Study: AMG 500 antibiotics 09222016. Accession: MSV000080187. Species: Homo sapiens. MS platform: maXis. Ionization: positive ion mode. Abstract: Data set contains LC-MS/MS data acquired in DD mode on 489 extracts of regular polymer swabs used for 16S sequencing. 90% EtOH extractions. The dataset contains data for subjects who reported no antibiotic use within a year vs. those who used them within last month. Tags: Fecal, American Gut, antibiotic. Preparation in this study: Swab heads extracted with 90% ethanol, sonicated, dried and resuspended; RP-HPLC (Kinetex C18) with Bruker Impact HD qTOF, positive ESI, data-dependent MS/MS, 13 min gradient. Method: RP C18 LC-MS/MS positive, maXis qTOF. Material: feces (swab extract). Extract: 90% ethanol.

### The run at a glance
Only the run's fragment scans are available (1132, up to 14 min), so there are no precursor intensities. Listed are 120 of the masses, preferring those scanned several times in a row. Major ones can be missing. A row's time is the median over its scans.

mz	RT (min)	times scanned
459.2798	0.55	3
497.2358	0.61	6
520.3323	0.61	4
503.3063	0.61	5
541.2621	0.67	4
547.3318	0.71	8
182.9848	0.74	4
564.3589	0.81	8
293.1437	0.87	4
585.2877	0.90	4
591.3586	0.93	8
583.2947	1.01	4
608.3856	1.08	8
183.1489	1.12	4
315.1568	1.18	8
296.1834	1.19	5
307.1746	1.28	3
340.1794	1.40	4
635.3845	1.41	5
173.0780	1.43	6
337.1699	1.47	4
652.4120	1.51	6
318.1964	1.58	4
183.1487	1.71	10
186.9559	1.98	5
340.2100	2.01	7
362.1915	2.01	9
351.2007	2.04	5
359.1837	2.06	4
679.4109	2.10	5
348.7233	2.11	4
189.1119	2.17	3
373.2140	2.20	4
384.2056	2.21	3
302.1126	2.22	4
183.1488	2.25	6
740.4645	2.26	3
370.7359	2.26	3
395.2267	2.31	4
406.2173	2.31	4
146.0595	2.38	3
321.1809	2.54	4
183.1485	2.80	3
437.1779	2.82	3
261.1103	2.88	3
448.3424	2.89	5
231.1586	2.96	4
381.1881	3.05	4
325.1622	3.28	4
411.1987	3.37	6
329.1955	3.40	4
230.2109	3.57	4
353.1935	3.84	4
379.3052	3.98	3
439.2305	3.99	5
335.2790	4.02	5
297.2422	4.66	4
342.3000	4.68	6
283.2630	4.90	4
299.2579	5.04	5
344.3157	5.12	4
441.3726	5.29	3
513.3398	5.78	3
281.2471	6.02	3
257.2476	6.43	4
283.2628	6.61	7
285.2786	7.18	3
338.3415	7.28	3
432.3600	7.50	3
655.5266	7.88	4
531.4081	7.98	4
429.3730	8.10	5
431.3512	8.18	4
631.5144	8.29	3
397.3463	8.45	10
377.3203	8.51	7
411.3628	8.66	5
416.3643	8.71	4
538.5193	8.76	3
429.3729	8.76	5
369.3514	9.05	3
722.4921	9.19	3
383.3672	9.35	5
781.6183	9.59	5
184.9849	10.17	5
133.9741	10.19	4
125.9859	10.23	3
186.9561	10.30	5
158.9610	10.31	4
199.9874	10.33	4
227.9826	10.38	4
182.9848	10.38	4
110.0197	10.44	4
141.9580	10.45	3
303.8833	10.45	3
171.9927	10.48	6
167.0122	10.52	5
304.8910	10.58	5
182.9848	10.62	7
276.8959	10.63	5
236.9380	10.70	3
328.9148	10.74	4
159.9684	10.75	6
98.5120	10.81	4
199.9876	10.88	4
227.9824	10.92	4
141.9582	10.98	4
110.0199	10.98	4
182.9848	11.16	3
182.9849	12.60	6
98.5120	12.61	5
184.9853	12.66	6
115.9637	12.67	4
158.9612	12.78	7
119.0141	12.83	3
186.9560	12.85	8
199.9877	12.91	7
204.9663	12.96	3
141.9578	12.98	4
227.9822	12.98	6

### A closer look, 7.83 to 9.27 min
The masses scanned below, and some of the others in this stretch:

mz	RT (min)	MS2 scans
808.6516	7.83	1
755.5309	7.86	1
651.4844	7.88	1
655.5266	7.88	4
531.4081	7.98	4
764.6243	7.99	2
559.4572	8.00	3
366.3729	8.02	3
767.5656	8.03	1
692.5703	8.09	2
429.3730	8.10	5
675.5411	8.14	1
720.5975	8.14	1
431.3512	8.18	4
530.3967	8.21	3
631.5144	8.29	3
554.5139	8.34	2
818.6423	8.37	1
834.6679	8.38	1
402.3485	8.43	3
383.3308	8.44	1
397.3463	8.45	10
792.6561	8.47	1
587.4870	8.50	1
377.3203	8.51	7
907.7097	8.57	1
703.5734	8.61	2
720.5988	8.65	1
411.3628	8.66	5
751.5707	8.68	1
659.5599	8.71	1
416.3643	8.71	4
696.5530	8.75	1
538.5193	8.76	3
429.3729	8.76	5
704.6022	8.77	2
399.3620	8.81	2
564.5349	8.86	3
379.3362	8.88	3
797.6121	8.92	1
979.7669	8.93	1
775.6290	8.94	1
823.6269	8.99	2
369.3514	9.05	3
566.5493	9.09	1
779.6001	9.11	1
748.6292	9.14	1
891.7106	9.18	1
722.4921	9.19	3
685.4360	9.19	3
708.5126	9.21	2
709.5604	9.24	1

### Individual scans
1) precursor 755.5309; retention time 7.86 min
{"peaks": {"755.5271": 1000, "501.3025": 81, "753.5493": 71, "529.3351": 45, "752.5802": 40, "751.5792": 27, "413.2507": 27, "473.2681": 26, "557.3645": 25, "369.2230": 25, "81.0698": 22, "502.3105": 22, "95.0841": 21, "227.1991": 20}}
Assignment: Low-mass fragments fit 81.0698 C6H9+.

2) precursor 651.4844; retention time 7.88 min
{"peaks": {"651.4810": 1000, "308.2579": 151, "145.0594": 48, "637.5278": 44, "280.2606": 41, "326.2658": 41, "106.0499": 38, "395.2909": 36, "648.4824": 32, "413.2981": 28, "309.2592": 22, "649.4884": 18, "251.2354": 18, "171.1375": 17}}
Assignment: Low-mass fragments fit 171.1375 C10H19O2+, 106.0499 C3H8NO3+.

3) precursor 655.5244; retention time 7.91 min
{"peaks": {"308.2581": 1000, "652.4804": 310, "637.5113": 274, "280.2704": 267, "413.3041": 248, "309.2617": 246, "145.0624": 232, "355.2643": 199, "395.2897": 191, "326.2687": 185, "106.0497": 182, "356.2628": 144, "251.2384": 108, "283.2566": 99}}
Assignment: [M+H]+ of C37H70N2O7; probably NAGlySer 15:0/17:0, CCCCCCCCCCCCCCC(=O)OC(CCCCCCCC)CCCCCCCC(=O)NCC(=O)NC(CO)C(=O)O or a near isomer. Class: Carboxylic acids and derivatives.
Fragment ions:
  637.5113 = C37H69N2O6+ (H2O lost)
  395.2897 = C22H39N2O4+
  326.2687 = C19H36NO3+
  308.2581 = C19H34NO2+
  106.0497 = C3H8NO3+
Candidates for C37H70N2O7 [M+H]+, with the chance of each:
  23% NAGlySer 15:0/17:0, CCCCCCCCCCCCCCC(=O)OC(CCCCCCCC)CCCCCCCC(=O)NCC(=O)NC(CO)C(=O)O
  13% CC(C)CCCCCCCCCCCC(=O)OC(CCCCCCCCCCCC(C)C)CC(=O)NCC(=O)NC(CO)C(=O)O
  5% CCCCCCCCCCCCCC(=O)OC(CCCCCCCCC)CCCCCCCC(=O)NCC(=O)NC(CO)C(=O)O
  4% CCCCCCCCCCCCC(=O)OC(CCCCCCCCCC)CCCCCCCC(=O)NCC(=O)NC(CO)C(=O)O
  4% CCCCCCCCCCCCCCCCCC(=O)OC(CCCCCC)CCCCCCC(=O)NCC(=O)NC(CO)C(=O)O
  51% none of these

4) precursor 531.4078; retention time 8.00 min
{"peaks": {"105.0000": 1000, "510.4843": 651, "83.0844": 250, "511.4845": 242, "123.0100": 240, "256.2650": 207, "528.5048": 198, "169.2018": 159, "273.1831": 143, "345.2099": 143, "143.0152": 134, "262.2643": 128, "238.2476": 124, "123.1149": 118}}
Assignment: Tentatively CCCCCCCCCCCCOC(=O)CCSCCC(=O)OCCCCCCC(O)CCCCC or a related isomer (C30H58O5S, [M+H]+).
Fragment ions:
  345.2099 = C18H33O4S+
  273.1831 = C18H25O2+
  143.0152 = C6H7O2S+
  123.0100 = C3H7O3S+
  105.0000 = C3H5O2S+
  83.0844 = C6H11+

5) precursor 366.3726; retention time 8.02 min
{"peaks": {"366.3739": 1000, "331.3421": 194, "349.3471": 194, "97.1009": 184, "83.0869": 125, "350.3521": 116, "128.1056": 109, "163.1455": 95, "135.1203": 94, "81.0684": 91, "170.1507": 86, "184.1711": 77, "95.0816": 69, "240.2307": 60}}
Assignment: The ion is C24H48NO+.

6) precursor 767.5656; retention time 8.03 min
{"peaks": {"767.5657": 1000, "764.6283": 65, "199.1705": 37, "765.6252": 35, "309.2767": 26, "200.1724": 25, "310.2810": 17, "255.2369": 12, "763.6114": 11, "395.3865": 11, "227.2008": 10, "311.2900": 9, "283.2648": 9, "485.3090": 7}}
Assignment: No annotation.

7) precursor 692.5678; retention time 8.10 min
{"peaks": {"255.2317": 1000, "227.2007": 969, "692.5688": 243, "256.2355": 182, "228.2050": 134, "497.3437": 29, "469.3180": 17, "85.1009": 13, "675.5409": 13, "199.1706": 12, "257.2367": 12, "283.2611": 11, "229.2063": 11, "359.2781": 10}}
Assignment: Ion C38H78NO9+, likely [M+NH4]+ of C38H74O9; structure open.
Fragment ions:
  692.5688 = precursor
  255.2317 = C16H31O2+
  227.2007 = C14H27O2+
Candidates for C38H74O9 [M+NH4]+, with the chance of each:
  22% CCCCCCCCCCCCCC(=O)OCCOCCOCCOCCOCCOCCOC(=O)CCCCCCCCCCC (in silico)
  78% none of these

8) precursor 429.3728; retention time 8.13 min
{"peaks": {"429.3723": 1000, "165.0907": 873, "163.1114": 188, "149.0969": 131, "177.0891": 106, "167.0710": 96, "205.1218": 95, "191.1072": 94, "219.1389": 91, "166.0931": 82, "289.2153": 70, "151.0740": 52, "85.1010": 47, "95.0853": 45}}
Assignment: Ion C29H49O2+, likely [M+H]+ of C29H48O2; structure open. Class: Prenol lipids.
Fragment ions:
  429.3723 = precursor
  289.2153 = C19H29O2+
  205.1218 = C13H17O2+
  165.0907 = C10H13O2+
  163.1114 = C11H15O+
  151.0740 = C9H11O2+
  95.0853 = C7H11+
  85.1010 = C6H13+

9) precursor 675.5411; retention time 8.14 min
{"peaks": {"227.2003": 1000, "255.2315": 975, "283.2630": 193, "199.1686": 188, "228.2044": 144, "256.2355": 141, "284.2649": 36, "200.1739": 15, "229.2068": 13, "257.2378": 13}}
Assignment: Best ion formula, uncertain: C38H75O9+. Another ion of the same compound would help confirm this.
Fragment ions:
  283.2630 = C18H35O2+
  255.2315 = C16H31O2+
  227.2003 = C14H27O2+
  199.1686 = C12H23O2+

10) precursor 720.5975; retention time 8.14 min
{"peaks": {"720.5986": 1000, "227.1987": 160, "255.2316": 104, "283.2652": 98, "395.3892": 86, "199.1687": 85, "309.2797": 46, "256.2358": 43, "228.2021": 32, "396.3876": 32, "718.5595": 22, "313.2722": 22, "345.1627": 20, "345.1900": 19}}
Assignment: Best ion formula, uncertain: C40H82NO9+.

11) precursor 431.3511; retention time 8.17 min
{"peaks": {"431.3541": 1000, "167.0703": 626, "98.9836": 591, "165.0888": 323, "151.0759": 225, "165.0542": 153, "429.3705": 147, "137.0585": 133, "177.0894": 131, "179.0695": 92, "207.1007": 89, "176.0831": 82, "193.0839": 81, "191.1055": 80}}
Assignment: Low-mass fragments fit 167.0703 C9H11O3+.

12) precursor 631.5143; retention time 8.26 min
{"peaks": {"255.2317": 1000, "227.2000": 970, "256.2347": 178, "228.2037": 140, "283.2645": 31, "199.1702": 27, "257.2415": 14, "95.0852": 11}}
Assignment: Formula candidates: C36H71O8+, score 0.42.

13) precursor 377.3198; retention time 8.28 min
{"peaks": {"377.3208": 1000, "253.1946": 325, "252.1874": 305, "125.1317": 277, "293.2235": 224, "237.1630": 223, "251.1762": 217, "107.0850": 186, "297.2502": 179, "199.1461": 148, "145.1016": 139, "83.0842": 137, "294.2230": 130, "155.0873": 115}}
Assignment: Best ion formula, uncertain: C28H41+.

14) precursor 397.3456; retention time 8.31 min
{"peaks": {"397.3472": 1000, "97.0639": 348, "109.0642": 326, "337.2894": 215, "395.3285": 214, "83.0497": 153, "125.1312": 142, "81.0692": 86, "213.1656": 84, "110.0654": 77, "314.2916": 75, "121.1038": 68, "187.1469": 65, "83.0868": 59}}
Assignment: Best ion formula, uncertain: C28H45O+.
Fragment ions:
  397.3472 = precursor
  337.2894 = C25H37+ (C3H8O lost)
  187.1469 = C14H19+
  125.1312 = C9H17+
  109.0642 = C7H9O+
  97.0639 = C6H9O+
  83.0497 = C5H7O+
  81.0692 = C6H9+
Candidates for C28H44O [M+H]+, with the chance of each:
  15% C=CC(C)CCCC(C)C1CCC2C3CCC4=CC(=O)CCC4(C)C3CCC12C
  14% CC(C)=C(C)CCC(C)C1CCC2C3CCC4=CC(=O)CCC4(C)C3CCC12C
  8% C=C(C)C(C)CCC(C)C1CCC2C3CCC4=CC(=O)CCC4(C)C3CCC12C
  4% CC(C)C(C)C=CC(C)C1CCC2C3CCC4=CC(=O)CCC4(C)C3CCC12C
  59% none of these

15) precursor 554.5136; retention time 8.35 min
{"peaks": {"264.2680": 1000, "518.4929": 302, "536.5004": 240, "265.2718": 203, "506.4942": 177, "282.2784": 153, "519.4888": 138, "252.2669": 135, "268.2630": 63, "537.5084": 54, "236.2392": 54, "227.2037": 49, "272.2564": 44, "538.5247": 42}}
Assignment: Ion C34H68NO4+, likely [M+H]+ of C34H67NO4; structure open.
Fragment ions:
  536.5004 = C34H66NO3+ (H2O lost)
  518.4929 = C34H64NO2+ (2 H2O lost)
  282.2784 = C18H36NO+
  272.2564 = C16H34NO2+
  268.2630 = C17H34NO+
  264.2680 = C18H34N+
  252.2669 = C17H34N+

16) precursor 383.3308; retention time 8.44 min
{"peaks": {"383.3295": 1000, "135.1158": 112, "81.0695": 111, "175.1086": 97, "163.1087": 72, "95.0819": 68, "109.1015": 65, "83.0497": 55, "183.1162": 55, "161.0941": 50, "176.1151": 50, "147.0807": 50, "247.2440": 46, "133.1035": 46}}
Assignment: The ion is C27H43O+.

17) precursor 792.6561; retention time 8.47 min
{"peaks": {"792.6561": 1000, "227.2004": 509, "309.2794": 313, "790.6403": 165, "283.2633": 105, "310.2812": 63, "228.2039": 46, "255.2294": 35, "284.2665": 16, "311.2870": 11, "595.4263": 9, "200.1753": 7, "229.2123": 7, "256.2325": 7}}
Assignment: Best ion formula, uncertain: C44H90NO10+.
Fragment ions:
  792.6561 = precursor
  283.2633 = C18H35O2+
  227.2004 = C14H27O2+
Candidates for C44H86O10 [M+NH4]+, with the chance of each:
  44% CCCCCCCCCCCCCCCCCC(=O)OCCOCCOCCOCCOCCOCCOCCOC(=O)CCCCCCCCCCC
  56% none of these

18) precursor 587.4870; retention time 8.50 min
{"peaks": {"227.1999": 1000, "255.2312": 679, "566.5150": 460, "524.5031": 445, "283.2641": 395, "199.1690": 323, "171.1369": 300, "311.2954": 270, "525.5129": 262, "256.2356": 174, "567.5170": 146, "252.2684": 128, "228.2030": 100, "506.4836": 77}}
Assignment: Best ion formula, uncertain: C34H67O7+. A better scan would help confirm this.
Fragment ions:
  255.2312 = C16H31O2+
  227.1999 = C14H27O2+
  199.1690 = C12H23O2+
  171.1369 = C10H19O2+

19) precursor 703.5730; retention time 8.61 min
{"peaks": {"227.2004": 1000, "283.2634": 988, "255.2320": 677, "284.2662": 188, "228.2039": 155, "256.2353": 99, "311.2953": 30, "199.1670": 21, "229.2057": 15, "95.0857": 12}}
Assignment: [M+H]+ of C40H78O9; probably CCCCCCCCCCCCCCCC(=O)OCCOCCOCCOCCOCCOCCOC(=O)CCCCCCCCCCC or a near isomer.
Fragment ions:
  283.2634 = C18H35O2+
  255.2320 = C16H31O2+
  227.2004 = C14H27O2+

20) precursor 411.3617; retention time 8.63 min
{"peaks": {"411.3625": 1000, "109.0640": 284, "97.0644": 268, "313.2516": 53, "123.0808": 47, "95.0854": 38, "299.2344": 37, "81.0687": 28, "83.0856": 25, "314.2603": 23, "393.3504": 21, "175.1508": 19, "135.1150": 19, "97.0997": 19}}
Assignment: Ion C29H47O+, likely [M+H]+ of C29H46O; structure open.
Fragment ions:
  411.3625 = precursor
  393.3504 = C29H45+ (H2O lost)
  313.2516 = C22H33O+ (C7H14 lost)
  123.0808 = C8H11O+
  109.0640 = C7H9O+
  97.0644 = C6H9O+
  95.0854 = C7H11+
  83.0856 = C6H11+
  81.0687 = C6H9+
Candidates for C29H46O [M+H]+, with the chance of each:
  21% Stigmasta-4,22-dien-3-one, CCC(C=CC(C)C1CCC2C3CCC4=CC(=O)CCC4(C)C3CCC12C)C(C)C
  3% C=C(CCC(C)C1CCC2C3CCC4=CC(=O)CCC4(C)C3CCC12C)C(C)CC
  76% none of these

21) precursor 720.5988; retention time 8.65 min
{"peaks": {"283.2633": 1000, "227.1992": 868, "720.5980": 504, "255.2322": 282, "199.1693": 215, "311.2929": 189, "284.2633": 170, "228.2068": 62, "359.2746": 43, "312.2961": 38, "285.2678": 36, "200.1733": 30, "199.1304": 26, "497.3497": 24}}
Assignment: Elutes with scan 19, and the two masses fit one molecule, C40H78O9, as [M+H]+ there and [M+NH4]+ here. [M+NH4]+ of C40H78O9; probably CCCCCCCCCCCCCCCC(=O)OCCOCCOCCOCCOCCOCCOC(=O)CCCCCCCCCCC or a near isomer.
Fragment ions:
  720.5980 = precursor
  311.2929 = C20H39O2+
  283.2633 = C18H35O2+
  255.2322 = C16H31O2+
  227.1992 = C14H27O2+
  199.1693 = C12H23O2+

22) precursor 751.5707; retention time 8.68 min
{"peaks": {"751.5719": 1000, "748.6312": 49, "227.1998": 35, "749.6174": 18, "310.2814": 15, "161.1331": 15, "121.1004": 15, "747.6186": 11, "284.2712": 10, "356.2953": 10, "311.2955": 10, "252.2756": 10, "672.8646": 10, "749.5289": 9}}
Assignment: Low-mass fragments fit 121.1004 C9H13+.

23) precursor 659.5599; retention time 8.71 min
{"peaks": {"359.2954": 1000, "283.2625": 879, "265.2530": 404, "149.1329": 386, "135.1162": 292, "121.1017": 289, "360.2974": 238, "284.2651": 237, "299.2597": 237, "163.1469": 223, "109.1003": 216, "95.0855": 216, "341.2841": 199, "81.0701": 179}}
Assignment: Low-mass fragments fit 163.1469 C12H19+, 135.1162 C10H15+, 109.1003 C8H13+, 95.0855 C7H11+, 81.0701 C6H9+.

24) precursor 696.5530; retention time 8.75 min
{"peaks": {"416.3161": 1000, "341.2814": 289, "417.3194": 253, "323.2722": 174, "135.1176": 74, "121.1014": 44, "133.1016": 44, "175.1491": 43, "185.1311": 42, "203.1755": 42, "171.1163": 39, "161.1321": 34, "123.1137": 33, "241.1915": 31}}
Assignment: [M+H]+ of C44H73NO5; probably CCCCCC=CCC=CCCCCCCCC(=O)OC1CCC2(C)C(CCC3C2CCC2(C)C(C(C)CCC(=O)NCC(=O)O)CCC32)C1 or a near isomer.
Fragment ions:
  416.3161 = C26H42NO3+
  341.2814 = C24H37O+
  323.2722 = C24H35+
  185.1311 = C14H17+
  133.1016 = C10H13+
  121.1014 = C9H13+

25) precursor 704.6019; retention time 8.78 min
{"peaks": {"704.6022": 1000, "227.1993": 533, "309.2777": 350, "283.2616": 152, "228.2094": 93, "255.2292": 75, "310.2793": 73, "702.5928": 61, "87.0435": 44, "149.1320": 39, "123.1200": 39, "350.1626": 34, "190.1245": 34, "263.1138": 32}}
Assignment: Best ion formula, uncertain: C40H82NO8+.
Fragment ions:
  704.6022 = precursor
  309.2777 = C20H37O2+
  283.2616 = C18H35O2+
  227.1993 = C14H27O2+
  149.1320 = C11H17+
  87.0435 = C4H7O2+

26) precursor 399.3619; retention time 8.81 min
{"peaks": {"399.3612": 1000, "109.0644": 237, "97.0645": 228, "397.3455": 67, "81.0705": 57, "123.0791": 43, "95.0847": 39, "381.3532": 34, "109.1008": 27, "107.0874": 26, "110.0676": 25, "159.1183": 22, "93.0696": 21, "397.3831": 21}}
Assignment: [M+H]+ of C28H46O; best candidate, uncertain: campest-4-en-3-one, CC(C)C(C)CCC(C)C1CCC2C3CCC4=CC(=O)CCC4(C)C3CCC12C.
Fragment ions:
  399.3612 = precursor
  123.0791 = C8H11O+
  109.1008 = C8H13+
  109.0644 = C7H9O+
  97.0645 = C6H9O+
  95.0847 = C7H11+
  93.0696 = C7H9+
  81.0705 = C6H9+
Candidates for C28H46O [M+H]+, with the chance of each:
  66% campest-4-en-3-one, CC(C)C(C)CCC(C)C1CCC2C3CCC4=CC(=O)CCC4(C)C3CCC12C
  3% CCC(C)CCCC(C)C1CCC2C3CCC4=CC(=O)CCC4(C)C3CCC12C
  31% none of these

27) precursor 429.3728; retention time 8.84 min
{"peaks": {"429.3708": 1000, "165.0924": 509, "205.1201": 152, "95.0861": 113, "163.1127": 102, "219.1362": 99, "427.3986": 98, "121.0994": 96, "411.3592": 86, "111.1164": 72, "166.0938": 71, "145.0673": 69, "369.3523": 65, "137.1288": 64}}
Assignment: Best ion formula, uncertain: C29H49O2+.

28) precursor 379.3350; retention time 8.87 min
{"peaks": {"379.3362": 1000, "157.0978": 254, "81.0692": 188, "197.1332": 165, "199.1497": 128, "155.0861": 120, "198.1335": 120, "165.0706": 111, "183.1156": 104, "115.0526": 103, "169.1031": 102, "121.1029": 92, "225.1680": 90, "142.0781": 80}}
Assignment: Best ion formula, uncertain: C28H43+. A better scan would help confirm this.

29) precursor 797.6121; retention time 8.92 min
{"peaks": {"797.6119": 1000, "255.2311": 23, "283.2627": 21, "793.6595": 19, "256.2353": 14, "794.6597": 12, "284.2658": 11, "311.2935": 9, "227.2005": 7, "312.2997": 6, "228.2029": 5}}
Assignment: Best ion formula, uncertain: C44H86NaO10+. Another ion of the same compound would help confirm this.

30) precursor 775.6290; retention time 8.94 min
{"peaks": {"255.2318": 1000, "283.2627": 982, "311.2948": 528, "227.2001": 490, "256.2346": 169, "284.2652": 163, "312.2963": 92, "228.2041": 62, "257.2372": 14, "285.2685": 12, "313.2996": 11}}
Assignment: Best ion formula, uncertain: C44H87O10+. Another ion of the same compound would help confirm this.
Fragment ions:
  311.2948 = C20H39O2+
  283.2627 = C18H35O2+
  255.2318 = C16H31O2+
  227.2001 = C14H27O2+

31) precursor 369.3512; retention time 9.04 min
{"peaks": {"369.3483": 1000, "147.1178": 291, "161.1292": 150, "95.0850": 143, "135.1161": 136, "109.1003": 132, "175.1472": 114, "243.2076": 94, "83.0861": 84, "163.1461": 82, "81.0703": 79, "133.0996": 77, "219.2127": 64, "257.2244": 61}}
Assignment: The ion is C27H45+.

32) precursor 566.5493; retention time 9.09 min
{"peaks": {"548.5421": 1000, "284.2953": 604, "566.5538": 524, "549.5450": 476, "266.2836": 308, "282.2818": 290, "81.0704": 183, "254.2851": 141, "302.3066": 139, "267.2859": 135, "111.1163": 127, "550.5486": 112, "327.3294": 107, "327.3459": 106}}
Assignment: Low-mass fragments fit 111.1163 C8H15+, 81.0704 C6H9+.

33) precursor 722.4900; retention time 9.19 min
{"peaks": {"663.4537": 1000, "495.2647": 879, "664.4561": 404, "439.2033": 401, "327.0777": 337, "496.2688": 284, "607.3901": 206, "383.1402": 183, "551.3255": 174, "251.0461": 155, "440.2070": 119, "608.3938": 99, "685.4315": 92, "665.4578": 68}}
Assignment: Best ion formula, uncertain: C44H69NO5P+.
Fragment ions:
  663.4537 = C42H64O4P+ (C2H5NO lost)
  607.3901 = C38H56O4P+
  551.3255 = C34H48O4P+
  495.2647 = C30H40O4P+
  439.2033 = C26H32O4P+
  327.0777 = C18H16O4P+
  251.0461 = C12H12O4P+

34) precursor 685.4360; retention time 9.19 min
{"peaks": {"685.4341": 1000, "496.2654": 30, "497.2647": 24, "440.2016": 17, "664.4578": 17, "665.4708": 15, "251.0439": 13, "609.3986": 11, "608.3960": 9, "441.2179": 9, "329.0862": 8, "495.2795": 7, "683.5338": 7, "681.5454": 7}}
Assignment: The ion is C42H63NaO4P+. Another ion of the same compound would help confirm this.

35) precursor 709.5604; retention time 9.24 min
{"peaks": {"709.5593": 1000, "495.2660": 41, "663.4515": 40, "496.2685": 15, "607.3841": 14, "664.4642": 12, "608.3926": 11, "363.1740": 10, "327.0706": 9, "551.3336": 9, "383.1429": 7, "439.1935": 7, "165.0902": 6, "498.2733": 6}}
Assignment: Best ion formula, uncertain: C42H77O8+. A better scan would help confirm this.

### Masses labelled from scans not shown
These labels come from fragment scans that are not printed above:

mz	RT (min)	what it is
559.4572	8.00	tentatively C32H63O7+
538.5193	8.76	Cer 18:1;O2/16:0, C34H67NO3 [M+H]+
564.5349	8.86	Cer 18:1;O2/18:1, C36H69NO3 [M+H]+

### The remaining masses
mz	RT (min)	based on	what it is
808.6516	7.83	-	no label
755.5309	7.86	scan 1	no label
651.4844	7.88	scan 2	no label
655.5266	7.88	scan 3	likely NAGlySer 15:0/17:0 or an isomer, C37H70N2O7 [M+H]+
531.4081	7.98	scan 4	tentatively CCCCCCCCCCCCOC(=O)CCSCCC(=O)OCCCCCCC(O)CCCCC or an isomer, C30H58O5S [M+H]+, usually a lab contaminant
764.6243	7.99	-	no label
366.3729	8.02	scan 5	probably C24H48NO+
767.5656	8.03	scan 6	no label
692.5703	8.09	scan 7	probably C38H74O9 [M+NH4]+
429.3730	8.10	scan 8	probably C29H48O2 [M+H]+
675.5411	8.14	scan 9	tentatively C38H75O9+
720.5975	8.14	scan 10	tentatively C40H82NO9+
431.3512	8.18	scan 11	no label
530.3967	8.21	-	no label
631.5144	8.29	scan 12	no label
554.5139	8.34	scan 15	probably C34H67NO4 [M+H]+
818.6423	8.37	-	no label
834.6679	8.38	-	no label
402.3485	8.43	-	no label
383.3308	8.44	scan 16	probably C27H43O+
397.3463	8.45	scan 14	tentatively C28H45O+
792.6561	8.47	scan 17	tentatively C44H90NO10+
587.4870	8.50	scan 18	tentatively C34H67O7+
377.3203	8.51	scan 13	tentatively C28H41+
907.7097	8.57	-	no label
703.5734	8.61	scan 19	likely CCCCCCCCCCCCCCCC(=O)OCCOCCOCCOCCOCCOCCOC(=O)CCCCCCCCCCC or an isomer, C40H78O9 [M+H]+, usually a lab contaminant
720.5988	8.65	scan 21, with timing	probably [M+NH4]+ of the molecule that gives 703.5734 (C40H78O9), usually a lab contaminant
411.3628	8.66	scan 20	probably C29H46O [M+H]+
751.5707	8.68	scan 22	no label
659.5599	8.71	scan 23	no label
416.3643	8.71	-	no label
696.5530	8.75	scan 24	likely CCCCCC=CCC=CCCCCCCCC(=O)OC1CCC2(C)C(CCC3C2CCC2(C)C(C(C)CCC(=O)NCC(=O)O)CCC32)C1 or an isomer, C44H73NO5 [M+H]+
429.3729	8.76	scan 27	tentatively C29H49O2+
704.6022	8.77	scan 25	tentatively C40H82NO8+
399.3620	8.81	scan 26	tentatively campest-4-en-3-one, C28H46O [M+H]+
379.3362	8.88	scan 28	tentatively C28H43+
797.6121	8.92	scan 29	tentatively C44H86NaO10+
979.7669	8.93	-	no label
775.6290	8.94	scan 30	tentatively C44H87O10+
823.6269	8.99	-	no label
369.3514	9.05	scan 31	probably C27H45+
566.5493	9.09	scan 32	no label
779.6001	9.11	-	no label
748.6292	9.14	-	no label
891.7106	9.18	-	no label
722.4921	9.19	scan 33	tentatively C44H69NO5P+
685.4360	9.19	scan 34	probably C42H63NaO4P+
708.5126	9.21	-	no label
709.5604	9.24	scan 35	tentatively C42H77O8+

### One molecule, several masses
- At 8.61 min, 2 masses probably come from one molecule, likely CCCCCCCCCCCCCCCC(=O)OCCOCCOCCOCCOCCOCCOC(=O)CCCCCCCCCCC or an isomer (C40H78O9), usually a lab contaminant: 703.5734 [M+H]+ and 720.5988 [M+NH4]+.